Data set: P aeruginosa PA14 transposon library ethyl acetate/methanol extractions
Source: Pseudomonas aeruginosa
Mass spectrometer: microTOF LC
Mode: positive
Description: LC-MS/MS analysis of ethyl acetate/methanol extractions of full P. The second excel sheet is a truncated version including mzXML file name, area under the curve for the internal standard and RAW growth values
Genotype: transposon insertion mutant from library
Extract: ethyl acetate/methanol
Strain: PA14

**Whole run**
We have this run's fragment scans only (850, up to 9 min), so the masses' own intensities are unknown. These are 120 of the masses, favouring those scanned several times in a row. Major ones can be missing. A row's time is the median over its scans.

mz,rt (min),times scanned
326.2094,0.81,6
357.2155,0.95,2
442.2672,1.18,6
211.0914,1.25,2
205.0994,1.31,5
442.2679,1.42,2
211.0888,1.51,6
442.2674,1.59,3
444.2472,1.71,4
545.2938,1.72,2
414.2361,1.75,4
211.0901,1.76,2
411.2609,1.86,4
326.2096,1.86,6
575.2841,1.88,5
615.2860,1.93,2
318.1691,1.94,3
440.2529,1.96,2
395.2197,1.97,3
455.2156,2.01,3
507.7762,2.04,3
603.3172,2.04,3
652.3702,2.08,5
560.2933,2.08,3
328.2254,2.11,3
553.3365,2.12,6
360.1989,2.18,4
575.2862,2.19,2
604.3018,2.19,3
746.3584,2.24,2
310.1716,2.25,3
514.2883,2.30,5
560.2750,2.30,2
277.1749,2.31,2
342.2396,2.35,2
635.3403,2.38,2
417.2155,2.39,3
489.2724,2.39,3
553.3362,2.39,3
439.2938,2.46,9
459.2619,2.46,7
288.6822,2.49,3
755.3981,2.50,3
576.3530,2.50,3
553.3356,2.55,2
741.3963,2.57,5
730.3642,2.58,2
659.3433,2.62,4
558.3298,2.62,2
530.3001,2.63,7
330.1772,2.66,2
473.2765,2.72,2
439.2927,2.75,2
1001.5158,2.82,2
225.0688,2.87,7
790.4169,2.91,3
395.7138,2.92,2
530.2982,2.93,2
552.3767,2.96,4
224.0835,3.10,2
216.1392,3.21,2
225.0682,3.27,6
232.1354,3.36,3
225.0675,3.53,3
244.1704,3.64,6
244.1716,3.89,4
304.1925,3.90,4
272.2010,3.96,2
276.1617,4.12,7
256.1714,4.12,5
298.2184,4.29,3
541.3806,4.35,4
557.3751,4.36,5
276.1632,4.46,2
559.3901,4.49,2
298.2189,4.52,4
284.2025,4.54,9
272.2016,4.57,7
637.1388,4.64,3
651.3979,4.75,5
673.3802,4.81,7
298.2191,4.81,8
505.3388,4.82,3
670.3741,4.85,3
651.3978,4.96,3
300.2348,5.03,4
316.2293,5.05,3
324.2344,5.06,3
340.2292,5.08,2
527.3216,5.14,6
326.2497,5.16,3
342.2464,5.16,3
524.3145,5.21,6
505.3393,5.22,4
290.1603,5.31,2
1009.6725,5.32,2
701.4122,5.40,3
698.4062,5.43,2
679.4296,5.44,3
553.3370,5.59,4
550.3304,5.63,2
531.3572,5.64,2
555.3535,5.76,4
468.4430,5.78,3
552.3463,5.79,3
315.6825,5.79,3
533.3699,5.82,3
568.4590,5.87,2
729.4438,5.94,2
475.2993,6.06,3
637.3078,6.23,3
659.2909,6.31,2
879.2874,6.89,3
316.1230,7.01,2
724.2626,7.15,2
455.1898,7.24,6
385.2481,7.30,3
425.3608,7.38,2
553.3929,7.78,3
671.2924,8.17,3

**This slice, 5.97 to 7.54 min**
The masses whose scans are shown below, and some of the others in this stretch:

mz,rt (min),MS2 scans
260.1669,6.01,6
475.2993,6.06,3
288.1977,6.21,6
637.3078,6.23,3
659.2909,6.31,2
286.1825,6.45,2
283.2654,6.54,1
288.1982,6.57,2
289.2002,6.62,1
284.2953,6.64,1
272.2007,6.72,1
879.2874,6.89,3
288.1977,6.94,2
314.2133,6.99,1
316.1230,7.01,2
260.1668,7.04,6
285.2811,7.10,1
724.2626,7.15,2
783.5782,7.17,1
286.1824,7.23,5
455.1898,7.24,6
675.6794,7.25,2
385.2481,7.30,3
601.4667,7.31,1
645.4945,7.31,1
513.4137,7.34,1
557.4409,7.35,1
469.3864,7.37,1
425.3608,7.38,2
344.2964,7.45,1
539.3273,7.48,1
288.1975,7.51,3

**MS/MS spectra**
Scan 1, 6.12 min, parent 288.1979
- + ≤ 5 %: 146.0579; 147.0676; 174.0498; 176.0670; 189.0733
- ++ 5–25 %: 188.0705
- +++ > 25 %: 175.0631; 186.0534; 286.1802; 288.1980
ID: Probably not a sample metabolite as such: calcium adduct ion, CaC17H30N+.

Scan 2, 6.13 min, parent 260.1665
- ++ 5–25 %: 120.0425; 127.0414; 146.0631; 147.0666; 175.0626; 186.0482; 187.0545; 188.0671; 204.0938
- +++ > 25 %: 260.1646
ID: Tentatively 2-heptyl-3-hydroxy-4(1H)-Quinolone, CCCCCCCc1nc2ccccc2c(O)c1O (C16H21NO2, [M+H]+).

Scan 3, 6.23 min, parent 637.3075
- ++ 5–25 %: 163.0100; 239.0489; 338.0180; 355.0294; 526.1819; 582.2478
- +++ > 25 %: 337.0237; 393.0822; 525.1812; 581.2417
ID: Ion formula probably C33H51O8P2+.
Structure candidates for C33H50O8P2 [M+H]+, most likely first: CC(C)(C)c1ccc(OP2(=O)OCC3(CO2)COP(=O)(Oc2ccc(C(C)(C)C)cc2C(C)(C)C)OC3)c(C(C)(C)C)c1 (47%); something else (53%)
Annotated peaks: m/z 581.2417 C29H43O8P2+ (loss of C4H8); m/z 525.1812 C25H35O8P2+; m/z 393.0822 C15H23O8P2+

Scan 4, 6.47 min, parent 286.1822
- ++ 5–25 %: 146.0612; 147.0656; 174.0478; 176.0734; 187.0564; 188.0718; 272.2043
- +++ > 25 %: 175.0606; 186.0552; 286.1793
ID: Ion formula probably C18H24NO2+.

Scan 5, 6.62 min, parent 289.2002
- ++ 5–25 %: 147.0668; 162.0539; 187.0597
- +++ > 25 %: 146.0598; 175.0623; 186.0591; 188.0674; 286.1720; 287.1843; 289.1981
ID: Ion formula probably C18H26NO2+. What was isolated is the M+1 isotope of that ion.

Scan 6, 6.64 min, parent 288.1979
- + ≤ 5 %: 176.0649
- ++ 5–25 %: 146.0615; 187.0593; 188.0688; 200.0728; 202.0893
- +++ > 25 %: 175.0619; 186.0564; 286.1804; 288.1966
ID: Probably not a sample metabolite as such: calcium adduct ion, CaC17H30N+.

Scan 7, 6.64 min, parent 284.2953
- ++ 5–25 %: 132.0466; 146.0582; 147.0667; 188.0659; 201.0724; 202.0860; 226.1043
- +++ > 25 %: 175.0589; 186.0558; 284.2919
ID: Ion formula probably C18H38NO+. Some main peaks are unassigned, so the spectrum may be mixed.

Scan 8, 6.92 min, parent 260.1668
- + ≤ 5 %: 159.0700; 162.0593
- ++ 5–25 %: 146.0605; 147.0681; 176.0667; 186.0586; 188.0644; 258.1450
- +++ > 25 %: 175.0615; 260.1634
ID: Tentatively 2-heptyl-3-hydroxy-4(1H)-Quinolone, CCCCCCCc1nc2ccccc2c(O)c1O (C16H21NO2, [M+H]+).
Structure candidates for C16H21NO2 [M+H]+, most likely first: 2-heptyl-3-hydroxy-4(1H)-Quinolone, CCCCCCCc1nc2ccccc2c(O)c1O (65%); something else (35%)
Annotated peaks: m/z 260.1634 precursor; m/z 146.0605 C9H8NO+

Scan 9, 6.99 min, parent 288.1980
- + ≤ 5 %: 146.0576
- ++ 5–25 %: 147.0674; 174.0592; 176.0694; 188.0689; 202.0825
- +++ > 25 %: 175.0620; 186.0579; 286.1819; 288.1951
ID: Probably not a sample metabolite as such: calcium adduct ion, CaC17H30N+.

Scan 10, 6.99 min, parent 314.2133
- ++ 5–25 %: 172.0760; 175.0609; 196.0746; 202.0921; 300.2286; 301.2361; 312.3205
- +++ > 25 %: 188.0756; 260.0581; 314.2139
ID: Ion formula probably C20H28NO2+. This scan alone may not settle the call. Some main peaks are unassigned, so the spectrum may be mixed.

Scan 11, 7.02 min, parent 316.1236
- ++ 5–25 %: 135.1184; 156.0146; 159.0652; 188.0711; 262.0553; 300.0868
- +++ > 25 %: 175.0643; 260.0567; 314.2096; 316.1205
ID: Tentatively Bumetrizole, Cc1cc(-n2nc3ccc(Cl)cc3n2)c(O)c(C(C)(C)C)c1 (C17H18ClN3O, [M+H]+).
Structure candidates for C17H18ClN3O [M+H]+, most likely first: Bumetrizole, Cc1cc(-n2nc3ccc(Cl)cc3n2)c(O)c(C(C)(C)C)c1 (58%); something else (42%)
Annotated peaks: m/z 316.1205 precursor; m/z 300.0868 C16H15ClN3O+ (loss of CH4); m/z 260.0567 C13H11ClN3O+ (loss of C4H8); m/z 175.0643 C7H12ClN2O+; m/z 135.1184 C10H15+

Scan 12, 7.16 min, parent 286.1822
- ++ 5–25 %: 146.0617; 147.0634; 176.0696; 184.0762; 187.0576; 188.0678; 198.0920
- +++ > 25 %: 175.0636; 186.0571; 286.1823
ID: Ion formula probably C18H24NO2+. Class: Quinolines and derivatives.
Structure candidates for C18H23NO2 [M+H]+, most likely first: CCCCCC=CCc1c(C)c(O)c2ccccc2[n+]1[O-] (17%); 1-hydroxy-2-(non-1-en-1-yl)quinolin-4-one, CCCCCCCC=Cc1cc(=O)c2ccccc2n1O (8%); 1-hydroxy-2-[(E)-non-2-enyl]quinolin-4-one, CCCCCCC=CCc1cc(=O)c2ccccc2n1O (6%); something else (69%)
Annotated peaks: m/z 286.1823 precursor; m/z 198.0920 C13H12NO+ (loss of C5H12O); m/z 186.0571 C11H8NO2+; m/z 184.0762 C12H10NO+; m/z 146.0617 C9H8NO+

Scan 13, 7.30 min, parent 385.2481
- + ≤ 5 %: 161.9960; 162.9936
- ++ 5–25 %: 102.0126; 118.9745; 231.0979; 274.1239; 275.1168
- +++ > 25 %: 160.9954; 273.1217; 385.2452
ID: C19H37N4S2+; most likely C19H36N4S2 as [M+H]+. No structure assigned.
Structure candidates for C19H36N4S2 [M+H]+, most likely first: 6-(dioctylamino)-1H-1,3,5-triazine-2,4-dithione, CCCCCCCCN(CCCCCCCC)c1nc(=S)[nH]c(=S)[nH]1 (10%); 6-[bis(2-ethylhexyl)amino]-1H-1,3,5-triazine-2,4-dithione, CCCCC(CC)CN(CC(CC)CCCC)c1nc(=S)[nH]c(=S)[nH]1 (6%); something else (84%)
Annotated peaks: m/z 385.2452 precursor; m/z 273.1217 C11H21N4S2+; m/z 231.0979 C10H19N2S2+; m/z 118.9745 C2H3N2S2+

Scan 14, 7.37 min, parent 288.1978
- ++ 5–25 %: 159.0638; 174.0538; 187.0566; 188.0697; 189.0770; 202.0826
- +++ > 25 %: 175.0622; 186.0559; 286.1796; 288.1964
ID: Probably not a sample metabolite as such: calcium adduct ion, CaC17H30N+.

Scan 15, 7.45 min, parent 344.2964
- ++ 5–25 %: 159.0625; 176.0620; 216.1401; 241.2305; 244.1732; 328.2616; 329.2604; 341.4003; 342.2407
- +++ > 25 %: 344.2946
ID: Ion formula probably C23H38NO+. This scan alone may not settle the call.

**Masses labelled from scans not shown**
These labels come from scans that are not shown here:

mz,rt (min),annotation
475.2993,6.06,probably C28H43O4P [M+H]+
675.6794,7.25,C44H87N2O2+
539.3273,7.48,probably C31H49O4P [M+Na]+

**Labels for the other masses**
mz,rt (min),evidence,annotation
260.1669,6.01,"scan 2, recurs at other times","tentatively 2-heptyl-3-hydroxy-4(1H)-Quinolone, C16H21NO2 [M+H]+ (perhaps background, or a peak's tail)"
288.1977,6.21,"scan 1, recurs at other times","probably a calcium adduct ion (perhaps background, or a peak's tail)"
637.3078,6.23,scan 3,tentatively C33H51O8P2+
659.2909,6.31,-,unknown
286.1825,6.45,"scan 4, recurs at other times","tentatively C18H24NO2+ (perhaps background, or a peak's tail)"
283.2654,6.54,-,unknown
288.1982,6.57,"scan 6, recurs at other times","probably a calcium adduct ion (perhaps background, or a peak's tail)"
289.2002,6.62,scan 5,perhaps an isotope peak of C18H26NO2+
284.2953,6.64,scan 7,tentatively C18H38NO+ (the spectrum may be mixed)
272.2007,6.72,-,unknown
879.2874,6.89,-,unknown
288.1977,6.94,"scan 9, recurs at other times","probably a calcium adduct ion (perhaps background, or a peak's tail)"
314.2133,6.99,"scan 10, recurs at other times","tentatively C20H28NO2+ (the spectrum may be mixed) (perhaps background, or a peak's tail)"
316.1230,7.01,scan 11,"tentatively Bumetrizole, C17H18ClN3O [M+H]+, usually a lab contaminant"
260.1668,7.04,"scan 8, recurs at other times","tentatively 2-heptyl-3-hydroxy-4(1H)-Quinolone, C16H21NO2 [M+H]+ (perhaps background, or a peak's tail)"
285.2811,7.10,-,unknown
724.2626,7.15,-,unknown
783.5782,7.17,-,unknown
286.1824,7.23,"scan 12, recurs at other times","tentatively C18H24NO2+ (perhaps background, or a peak's tail)"
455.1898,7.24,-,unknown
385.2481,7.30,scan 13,probably C19H36N4S2 [M+H]+
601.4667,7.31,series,"probably an ethoxylated polymer, one of a series 44.026 Da apart in neutral mass"
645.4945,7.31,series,"probably an ethoxylated polymer, one of a series 44.026 Da apart in neutral mass"
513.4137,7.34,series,"probably an ethoxylated polymer, one of a series 44.026 Da apart in neutral mass"
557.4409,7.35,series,"probably an ethoxylated polymer, one of a series 44.026 Da apart in neutral mass"
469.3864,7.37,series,"probably an ethoxylated polymer, one of a series 44.026 Da apart in neutral mass"
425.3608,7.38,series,"probably an ethoxylated polymer, one of a series 44.026 Da apart in neutral mass"
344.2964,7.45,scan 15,tentatively C23H38NO+
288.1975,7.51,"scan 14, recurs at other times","probably a calcium adduct ion (perhaps background, or a peak's tail)"